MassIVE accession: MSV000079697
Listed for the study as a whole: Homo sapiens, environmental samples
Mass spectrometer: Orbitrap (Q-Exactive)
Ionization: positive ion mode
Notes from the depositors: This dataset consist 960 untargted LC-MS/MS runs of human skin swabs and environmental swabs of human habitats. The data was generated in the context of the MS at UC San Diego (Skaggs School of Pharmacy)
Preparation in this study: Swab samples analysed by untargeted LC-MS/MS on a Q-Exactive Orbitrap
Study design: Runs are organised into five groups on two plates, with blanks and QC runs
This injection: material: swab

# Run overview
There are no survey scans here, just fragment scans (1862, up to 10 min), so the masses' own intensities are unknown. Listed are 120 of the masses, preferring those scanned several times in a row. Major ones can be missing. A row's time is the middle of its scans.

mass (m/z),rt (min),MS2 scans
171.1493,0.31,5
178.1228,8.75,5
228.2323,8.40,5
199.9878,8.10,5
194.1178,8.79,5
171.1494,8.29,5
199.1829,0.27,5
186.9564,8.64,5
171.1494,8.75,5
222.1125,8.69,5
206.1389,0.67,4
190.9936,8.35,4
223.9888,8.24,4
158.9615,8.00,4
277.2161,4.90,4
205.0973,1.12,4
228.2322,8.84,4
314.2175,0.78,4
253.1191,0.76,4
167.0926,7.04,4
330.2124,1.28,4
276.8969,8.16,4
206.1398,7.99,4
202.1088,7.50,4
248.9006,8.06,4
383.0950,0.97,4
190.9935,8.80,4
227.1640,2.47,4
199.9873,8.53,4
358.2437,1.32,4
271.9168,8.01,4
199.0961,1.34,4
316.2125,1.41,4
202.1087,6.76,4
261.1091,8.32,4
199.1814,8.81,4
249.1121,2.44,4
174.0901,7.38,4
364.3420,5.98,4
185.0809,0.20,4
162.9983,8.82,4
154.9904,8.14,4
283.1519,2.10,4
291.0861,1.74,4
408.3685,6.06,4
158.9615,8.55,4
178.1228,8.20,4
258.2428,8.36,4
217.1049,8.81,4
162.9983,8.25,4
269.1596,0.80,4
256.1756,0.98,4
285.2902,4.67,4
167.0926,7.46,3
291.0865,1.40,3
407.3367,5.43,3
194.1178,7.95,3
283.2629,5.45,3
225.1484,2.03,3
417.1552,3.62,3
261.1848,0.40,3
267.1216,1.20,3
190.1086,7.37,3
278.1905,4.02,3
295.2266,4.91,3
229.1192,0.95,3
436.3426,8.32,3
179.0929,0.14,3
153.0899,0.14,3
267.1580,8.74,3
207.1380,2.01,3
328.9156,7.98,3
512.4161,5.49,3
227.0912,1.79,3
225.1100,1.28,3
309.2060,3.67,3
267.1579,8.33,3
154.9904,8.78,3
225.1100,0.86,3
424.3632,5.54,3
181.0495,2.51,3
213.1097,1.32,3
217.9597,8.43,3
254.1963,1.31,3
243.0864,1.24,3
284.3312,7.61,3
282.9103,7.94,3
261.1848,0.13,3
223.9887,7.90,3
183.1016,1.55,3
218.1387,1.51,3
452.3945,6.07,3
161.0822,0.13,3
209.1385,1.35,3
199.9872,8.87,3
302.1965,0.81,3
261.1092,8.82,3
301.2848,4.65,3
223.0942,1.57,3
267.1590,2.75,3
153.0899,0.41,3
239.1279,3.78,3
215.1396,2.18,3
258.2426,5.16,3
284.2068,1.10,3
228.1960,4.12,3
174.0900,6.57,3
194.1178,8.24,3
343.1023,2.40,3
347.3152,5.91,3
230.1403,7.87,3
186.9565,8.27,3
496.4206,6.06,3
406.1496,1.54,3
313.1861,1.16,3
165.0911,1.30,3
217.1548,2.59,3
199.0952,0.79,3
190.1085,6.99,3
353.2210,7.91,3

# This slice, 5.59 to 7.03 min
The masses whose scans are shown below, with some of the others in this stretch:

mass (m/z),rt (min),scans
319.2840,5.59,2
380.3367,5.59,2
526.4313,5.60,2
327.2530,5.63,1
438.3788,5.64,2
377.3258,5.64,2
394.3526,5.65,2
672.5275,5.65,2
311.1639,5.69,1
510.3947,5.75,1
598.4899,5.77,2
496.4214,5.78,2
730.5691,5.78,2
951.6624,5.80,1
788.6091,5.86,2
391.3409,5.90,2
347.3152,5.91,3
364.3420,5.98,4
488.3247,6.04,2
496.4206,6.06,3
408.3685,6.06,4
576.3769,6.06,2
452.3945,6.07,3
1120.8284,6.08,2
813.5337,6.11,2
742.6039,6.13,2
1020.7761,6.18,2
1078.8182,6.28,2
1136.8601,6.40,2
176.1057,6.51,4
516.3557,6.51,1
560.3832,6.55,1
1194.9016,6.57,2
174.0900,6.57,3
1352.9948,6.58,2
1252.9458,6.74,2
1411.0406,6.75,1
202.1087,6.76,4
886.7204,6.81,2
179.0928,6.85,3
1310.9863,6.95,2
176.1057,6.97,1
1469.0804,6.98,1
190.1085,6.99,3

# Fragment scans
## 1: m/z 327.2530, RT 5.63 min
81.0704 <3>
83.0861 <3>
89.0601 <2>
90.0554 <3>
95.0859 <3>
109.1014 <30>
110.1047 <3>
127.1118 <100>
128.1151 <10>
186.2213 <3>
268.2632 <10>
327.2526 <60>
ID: Composition C19H35O4+; not identified further.
Fragment ions: 109.1014 C8H13+; 127.1118 C8H15O+; 327.2526 C19H35O4+ precursor

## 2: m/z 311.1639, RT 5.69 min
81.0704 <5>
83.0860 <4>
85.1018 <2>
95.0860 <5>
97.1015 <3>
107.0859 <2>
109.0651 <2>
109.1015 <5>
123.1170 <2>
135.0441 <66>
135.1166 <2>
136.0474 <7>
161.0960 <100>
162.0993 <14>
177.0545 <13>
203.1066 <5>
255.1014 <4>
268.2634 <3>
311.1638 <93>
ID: [M+H]+ of Avobenzone (C20H22O3); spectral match. COc1ccc(C(=O)CC(=O)c2ccc(C(C)(C)C)cc2)cc1.
Fragment ions: 95.0860 C7H11+; 97.1015 C7H13+; 109.1015 C8H13+; 123.1170 C9H15+; 135.0441 C8H7O2+ methylenedioxybenzyl or methoxybenzoyl; 135.1166 C10H15+ (piece *c1ccc(C(C)(C)C)cc1); 161.0960 C11H13O+ (piece *C(=O)c1ccc(C(C)(C)C)cc1); 177.0545 C10H9O3+ (piece *C(=O)CC(=O)c1ccc(OC)cc1); 203.1066 C13H15O2+ (piece *C(=O)CC(=O)c1ccc(C(C)(C)C)cc1); 255.1014 C16H15O3+ (piece *c1ccc(C(=O)CC(=O)c2ccc(OC)cc2)cc1); 311.1638 C20H23O3+ precursor

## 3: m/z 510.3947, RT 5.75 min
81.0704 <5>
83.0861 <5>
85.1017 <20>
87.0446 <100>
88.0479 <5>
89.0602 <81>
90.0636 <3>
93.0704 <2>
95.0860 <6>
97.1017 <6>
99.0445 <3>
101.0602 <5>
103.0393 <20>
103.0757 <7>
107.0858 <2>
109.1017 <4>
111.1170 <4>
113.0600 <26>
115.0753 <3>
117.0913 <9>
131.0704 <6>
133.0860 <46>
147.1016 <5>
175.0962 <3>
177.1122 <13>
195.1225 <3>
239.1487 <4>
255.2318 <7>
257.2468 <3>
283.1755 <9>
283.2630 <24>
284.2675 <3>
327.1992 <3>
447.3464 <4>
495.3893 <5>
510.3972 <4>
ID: Level 4: C33H48O3 | [M+NH4]+.
Fragment ions: 81.0704 C6H9+; 83.0861 C6H11+; 85.1017 C6H13+; 87.0446 C4H7O2+; 95.0860 C7H11+; 97.1017 C7H13+; 101.0602 C5H9O2+; 103.0393 C4H7O3+; 103.0757 C5H11O2+; 113.0600 C6H9O2+; 117.0913 C6H13O2+; 131.0704 C6H11O3+; 147.1016 C7H15O3+; 255.2318 C16H31O2+; 283.2630 C18H35O2+; 510.3972 C33H52NO3+ precursor

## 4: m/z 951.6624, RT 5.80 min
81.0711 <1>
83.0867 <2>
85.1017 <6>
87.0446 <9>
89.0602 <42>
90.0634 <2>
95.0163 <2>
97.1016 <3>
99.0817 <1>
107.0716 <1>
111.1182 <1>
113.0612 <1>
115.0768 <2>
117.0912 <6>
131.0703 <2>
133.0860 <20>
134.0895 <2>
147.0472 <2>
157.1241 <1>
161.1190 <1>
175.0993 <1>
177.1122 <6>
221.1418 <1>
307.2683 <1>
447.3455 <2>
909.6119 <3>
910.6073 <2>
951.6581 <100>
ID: Best ion formula, uncertain: C48H96NaO16+. This ion alone may not settle the call.
Fragment ions: 85.1017 C6H13+; 87.0446 C4H7O2+; 89.0602 C4H9O2+; 97.1016 C7H13+; 117.0912 C6H13O2+; 131.0703 C6H11O3+; 177.1122 C8H17O4+; 909.6119 C45H90NaO16+ loss of C3H6; 951.6581 C48H96NaO16+ precursor

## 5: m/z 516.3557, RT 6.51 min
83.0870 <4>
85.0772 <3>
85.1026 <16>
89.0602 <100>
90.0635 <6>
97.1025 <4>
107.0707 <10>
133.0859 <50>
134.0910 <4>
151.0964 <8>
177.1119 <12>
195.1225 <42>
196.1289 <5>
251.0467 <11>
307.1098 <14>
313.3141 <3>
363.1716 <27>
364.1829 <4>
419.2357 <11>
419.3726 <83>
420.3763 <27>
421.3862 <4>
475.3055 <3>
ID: [M+NH4]+ of C24H50O8S; a weak lead is CCCCCCCCCCCCCCCCOCCOCCOCCOCCOS(=O)(=O)O or something close to it. Likely class: Organic sulfuric acids and derivatives.
Fragment ions: 89.0602 C4H9O2+; 107.0707 C4H11O3+; 151.0964 C6H15O4+; 177.1119 C8H17O4+; 195.1225 C8H19O5+; 419.3726 C24H51O5+ loss of H3NO3S

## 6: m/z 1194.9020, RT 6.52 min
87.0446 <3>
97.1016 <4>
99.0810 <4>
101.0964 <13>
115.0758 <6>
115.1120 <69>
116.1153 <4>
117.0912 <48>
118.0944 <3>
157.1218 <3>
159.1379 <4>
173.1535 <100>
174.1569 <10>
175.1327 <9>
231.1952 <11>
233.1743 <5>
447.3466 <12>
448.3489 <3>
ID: Low-mass fragments fit 117.0912 C6H13O2+, 115.1120 C7H15O+, 115.0758 C6H11O2+, 101.0964 C6H13O+. Formula: undetermined. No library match.

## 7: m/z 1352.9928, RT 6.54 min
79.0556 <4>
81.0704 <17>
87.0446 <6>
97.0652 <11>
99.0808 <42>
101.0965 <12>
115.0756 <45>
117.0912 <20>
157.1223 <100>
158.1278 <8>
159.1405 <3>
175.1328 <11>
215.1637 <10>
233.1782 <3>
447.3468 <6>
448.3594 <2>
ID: Low-mass fragments fit 157.1223 C9H17O2+, 117.0912 C6H13O2+, 115.0756 C6H11O2+, 101.0965 C6H13O+, 99.0808 C6H11O+, 97.0652 C6H9O+, 87.0446 C4H7O2+, 81.0704 C6H9+. Formula: undetermined. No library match.

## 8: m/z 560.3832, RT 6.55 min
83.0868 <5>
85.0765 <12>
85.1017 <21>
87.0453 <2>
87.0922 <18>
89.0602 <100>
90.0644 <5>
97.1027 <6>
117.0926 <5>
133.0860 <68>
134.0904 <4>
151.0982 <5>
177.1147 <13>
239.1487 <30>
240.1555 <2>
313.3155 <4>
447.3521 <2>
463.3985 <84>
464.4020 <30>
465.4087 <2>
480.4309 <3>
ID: [M+NH4]+ of C26H54O9S; a weak lead is CCCCCCCCCCCCCCCCOCCOCCOCCOCCOCCOS(=O)(=O)O or something close to it.
Fragment ions: 85.1017 C6H13+; 89.0602 C4H9O2+; 177.1147 C11H15NO+•; 239.1487 C10H23O6+; 463.3985 C26H55O6+ loss of H3NO3S

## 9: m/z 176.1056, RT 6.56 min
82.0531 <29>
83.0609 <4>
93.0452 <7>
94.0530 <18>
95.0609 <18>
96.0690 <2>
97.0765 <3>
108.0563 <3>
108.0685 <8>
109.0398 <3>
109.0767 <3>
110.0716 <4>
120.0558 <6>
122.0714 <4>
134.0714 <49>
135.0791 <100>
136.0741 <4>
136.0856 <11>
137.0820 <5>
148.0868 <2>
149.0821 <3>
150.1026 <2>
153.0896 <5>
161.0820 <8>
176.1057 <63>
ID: Low-mass fragments fit 134.0714 C7H8N3+, 120.0558 C6H6N3+. Formula: undetermined. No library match.

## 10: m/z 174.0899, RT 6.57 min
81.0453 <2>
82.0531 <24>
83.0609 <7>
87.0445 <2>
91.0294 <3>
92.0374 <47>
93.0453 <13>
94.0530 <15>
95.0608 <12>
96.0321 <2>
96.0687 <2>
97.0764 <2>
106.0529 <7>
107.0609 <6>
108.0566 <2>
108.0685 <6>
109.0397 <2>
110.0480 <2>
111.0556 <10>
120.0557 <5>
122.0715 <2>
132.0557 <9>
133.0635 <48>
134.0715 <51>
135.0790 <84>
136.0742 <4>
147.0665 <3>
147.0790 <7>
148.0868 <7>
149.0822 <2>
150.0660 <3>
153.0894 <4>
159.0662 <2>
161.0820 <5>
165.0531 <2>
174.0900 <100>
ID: Low-mass fragments fit 134.0715 C7H8N3+, 132.0557 C7H6N3+, 120.0557 C6H6N3+, 107.0609 C6H7N2+, 95.0608 C5H7N2+. Formula: undetermined. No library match.

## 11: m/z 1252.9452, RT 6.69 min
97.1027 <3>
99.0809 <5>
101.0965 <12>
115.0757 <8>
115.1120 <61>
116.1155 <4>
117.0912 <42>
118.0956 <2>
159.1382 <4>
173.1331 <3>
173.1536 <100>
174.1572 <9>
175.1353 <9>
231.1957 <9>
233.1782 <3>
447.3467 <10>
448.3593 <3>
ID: Low-mass fragments fit 173.1536 C10H21O2+, 117.0912 C6H13O2+, 115.1120 C7H15O+, 115.0757 C6H11O2+, 101.0965 C6H13O+, 99.0809 C6H11O+. Formula: undetermined. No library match.

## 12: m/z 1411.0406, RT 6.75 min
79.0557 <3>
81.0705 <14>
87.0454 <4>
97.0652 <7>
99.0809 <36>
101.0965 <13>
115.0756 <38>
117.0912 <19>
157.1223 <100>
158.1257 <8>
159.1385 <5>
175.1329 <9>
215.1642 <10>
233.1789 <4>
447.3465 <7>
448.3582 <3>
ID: Low-mass fragments fit 157.1223 C9H17O2+, 117.0912 C6H13O2+, 115.0756 C6H11O2+, 101.0965 C6H13O+, 99.0809 C6H11O+, 97.0652 C6H9O+, 81.0705 C6H9+. Formula: undetermined. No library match.

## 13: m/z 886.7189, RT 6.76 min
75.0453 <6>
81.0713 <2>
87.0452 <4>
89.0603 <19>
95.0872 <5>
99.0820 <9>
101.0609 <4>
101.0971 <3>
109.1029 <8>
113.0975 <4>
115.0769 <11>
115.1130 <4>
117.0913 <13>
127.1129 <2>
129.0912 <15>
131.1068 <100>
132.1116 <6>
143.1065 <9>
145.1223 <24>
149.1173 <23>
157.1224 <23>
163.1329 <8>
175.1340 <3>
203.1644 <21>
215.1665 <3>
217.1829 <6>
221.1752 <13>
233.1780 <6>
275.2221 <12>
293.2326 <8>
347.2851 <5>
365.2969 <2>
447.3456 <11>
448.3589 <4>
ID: Best ion formula, uncertain: C47H100NO13+. A better scan would help confirm this.
Fragment ions: 117.0913 C6H13O2+; 129.0912 C7H13O2+; 131.1068 C7H15O2+; 143.1065 C8H15O2+; 145.1223 C8H17O2+; 149.1173 C7H17O3+; 157.1224 C9H17O2+; 163.1329 C8H19O3+; 203.1644 C11H23O3+; 221.1752 C11H25O4+; 275.2221 C15H31O4+; 293.2326 C15H33O5+; 447.3456 C28H47O4+; 448.3589 C31H46NO+

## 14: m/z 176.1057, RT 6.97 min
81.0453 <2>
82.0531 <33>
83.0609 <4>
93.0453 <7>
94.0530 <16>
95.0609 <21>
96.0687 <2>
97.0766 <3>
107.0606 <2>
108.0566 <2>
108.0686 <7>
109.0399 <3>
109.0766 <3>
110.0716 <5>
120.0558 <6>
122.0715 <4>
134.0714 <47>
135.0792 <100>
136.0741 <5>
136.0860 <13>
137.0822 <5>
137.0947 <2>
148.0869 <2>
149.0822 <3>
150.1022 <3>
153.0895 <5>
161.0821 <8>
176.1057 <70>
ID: Low-mass fragments fit 161.0821 C8H9N4+, 137.0822 C6H9N4+, 134.0714 C7H8N3+, 120.0558 C6H6N3+. Formula: undetermined. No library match.

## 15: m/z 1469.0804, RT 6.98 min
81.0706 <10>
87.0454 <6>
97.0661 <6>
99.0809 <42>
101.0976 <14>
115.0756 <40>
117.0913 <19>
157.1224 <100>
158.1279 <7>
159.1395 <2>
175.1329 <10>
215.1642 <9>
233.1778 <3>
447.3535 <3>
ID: Low-mass fragments fit 157.1224 C9H17O2+, 117.0913 C6H13O2+, 115.0756 C6H11O2+, 99.0809 C6H11O+, 81.0706 C6H9+. Formula: undetermined. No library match.

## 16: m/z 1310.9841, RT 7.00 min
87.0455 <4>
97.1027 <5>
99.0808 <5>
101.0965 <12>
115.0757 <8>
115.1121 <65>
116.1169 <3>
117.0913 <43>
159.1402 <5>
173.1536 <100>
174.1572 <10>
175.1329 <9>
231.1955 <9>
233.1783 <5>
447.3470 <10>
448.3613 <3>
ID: Low-mass fragments fit 117.0913 C6H13O2+, 115.1121 C7H15O+, 115.0757 C6H11O2+, 101.0965 C6H13O+, 99.0808 C6H11O+. Formula: undetermined. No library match.

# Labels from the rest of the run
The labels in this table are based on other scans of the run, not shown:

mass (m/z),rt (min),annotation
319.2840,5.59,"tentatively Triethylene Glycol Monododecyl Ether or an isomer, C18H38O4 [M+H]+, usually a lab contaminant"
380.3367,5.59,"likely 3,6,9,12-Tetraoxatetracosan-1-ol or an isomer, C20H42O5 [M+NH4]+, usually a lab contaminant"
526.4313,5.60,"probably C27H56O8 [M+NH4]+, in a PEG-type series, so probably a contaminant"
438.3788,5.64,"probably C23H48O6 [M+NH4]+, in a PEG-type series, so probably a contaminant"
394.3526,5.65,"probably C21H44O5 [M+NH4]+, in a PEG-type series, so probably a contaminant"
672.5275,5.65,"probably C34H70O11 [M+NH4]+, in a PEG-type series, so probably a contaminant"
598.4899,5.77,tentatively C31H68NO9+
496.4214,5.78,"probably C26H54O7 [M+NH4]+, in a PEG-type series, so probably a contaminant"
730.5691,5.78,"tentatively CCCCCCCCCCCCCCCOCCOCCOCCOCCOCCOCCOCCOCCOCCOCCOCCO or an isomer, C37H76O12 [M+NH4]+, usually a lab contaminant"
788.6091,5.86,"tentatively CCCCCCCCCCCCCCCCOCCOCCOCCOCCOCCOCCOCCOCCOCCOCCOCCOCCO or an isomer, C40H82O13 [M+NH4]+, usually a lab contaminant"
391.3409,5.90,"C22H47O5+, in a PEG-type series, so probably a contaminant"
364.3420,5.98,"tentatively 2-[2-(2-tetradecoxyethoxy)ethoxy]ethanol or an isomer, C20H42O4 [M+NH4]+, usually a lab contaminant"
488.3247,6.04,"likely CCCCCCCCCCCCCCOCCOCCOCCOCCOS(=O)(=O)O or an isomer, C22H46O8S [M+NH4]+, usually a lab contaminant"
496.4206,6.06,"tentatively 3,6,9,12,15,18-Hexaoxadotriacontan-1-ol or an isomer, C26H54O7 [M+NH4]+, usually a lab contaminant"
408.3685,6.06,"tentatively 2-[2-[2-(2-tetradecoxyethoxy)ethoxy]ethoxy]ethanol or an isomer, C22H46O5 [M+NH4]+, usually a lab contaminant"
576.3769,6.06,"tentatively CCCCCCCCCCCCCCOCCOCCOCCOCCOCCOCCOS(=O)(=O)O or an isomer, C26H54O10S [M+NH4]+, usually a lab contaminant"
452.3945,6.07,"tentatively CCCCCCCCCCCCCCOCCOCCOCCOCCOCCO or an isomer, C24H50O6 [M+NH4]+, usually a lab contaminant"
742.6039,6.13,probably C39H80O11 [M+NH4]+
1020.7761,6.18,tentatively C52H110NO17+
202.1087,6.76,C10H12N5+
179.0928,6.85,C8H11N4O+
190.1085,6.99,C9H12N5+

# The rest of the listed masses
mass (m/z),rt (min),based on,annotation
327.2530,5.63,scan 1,C19H35O4+
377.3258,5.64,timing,"probably [M+H]+ of the molecule that gives 394.3526 (C21H44O5), in a PEG-type series, so probably a contaminant"
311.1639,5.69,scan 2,"putatively Avobenzone, C20H22O3 [M+H]+"
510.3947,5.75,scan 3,probably C33H48O3 [M+NH4]+
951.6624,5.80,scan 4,tentatively C48H96NaO16+
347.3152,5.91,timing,"probably [M+H]+ of the molecule that gives 364.3420 (tentatively 2-[2-(2-tetradecoxyethoxy)ethoxy]ethanol or an isomer), usually a lab contaminant"
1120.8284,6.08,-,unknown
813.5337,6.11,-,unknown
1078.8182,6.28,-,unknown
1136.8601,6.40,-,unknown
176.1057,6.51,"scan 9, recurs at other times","unknown (perhaps background, or a peak's tail)"
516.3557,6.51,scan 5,"tentatively CCCCCCCCCCCCCCCCOCCOCCOCCOCCOS(=O)(=O)O or an isomer, C24H50O8S [M+NH4]+, usually a lab contaminant"
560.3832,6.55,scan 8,"tentatively CCCCCCCCCCCCCCCCOCCOCCOCCOCCOCCOS(=O)(=O)O or an isomer, C26H54O9S [M+NH4]+, usually a lab contaminant"
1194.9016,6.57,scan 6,unknown
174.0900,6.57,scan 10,unknown
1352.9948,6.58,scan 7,unknown
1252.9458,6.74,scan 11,unknown
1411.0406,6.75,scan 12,unknown
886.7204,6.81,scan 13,tentatively C47H100NO13+
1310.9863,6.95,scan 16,unknown
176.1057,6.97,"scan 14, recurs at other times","unknown (perhaps background, or a peak's tail)"
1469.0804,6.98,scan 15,unknown

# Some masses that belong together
- At 5.65 min, 2 masses probably come from one molecule, C21H44O5, in a PEG-type series, so probably a contaminant: 394.3526 [M+NH4]+ and 377.3258 [M+H]+.
- At 5.98 min, 2 masses probably come from one molecule, tentatively 2-[2-(2-tetradecoxyethoxy)ethoxy]ethanol or an isomer (C20H42O4), usually a lab contaminant: 364.3420 [M+NH4]+ and 347.3152 [M+H]+.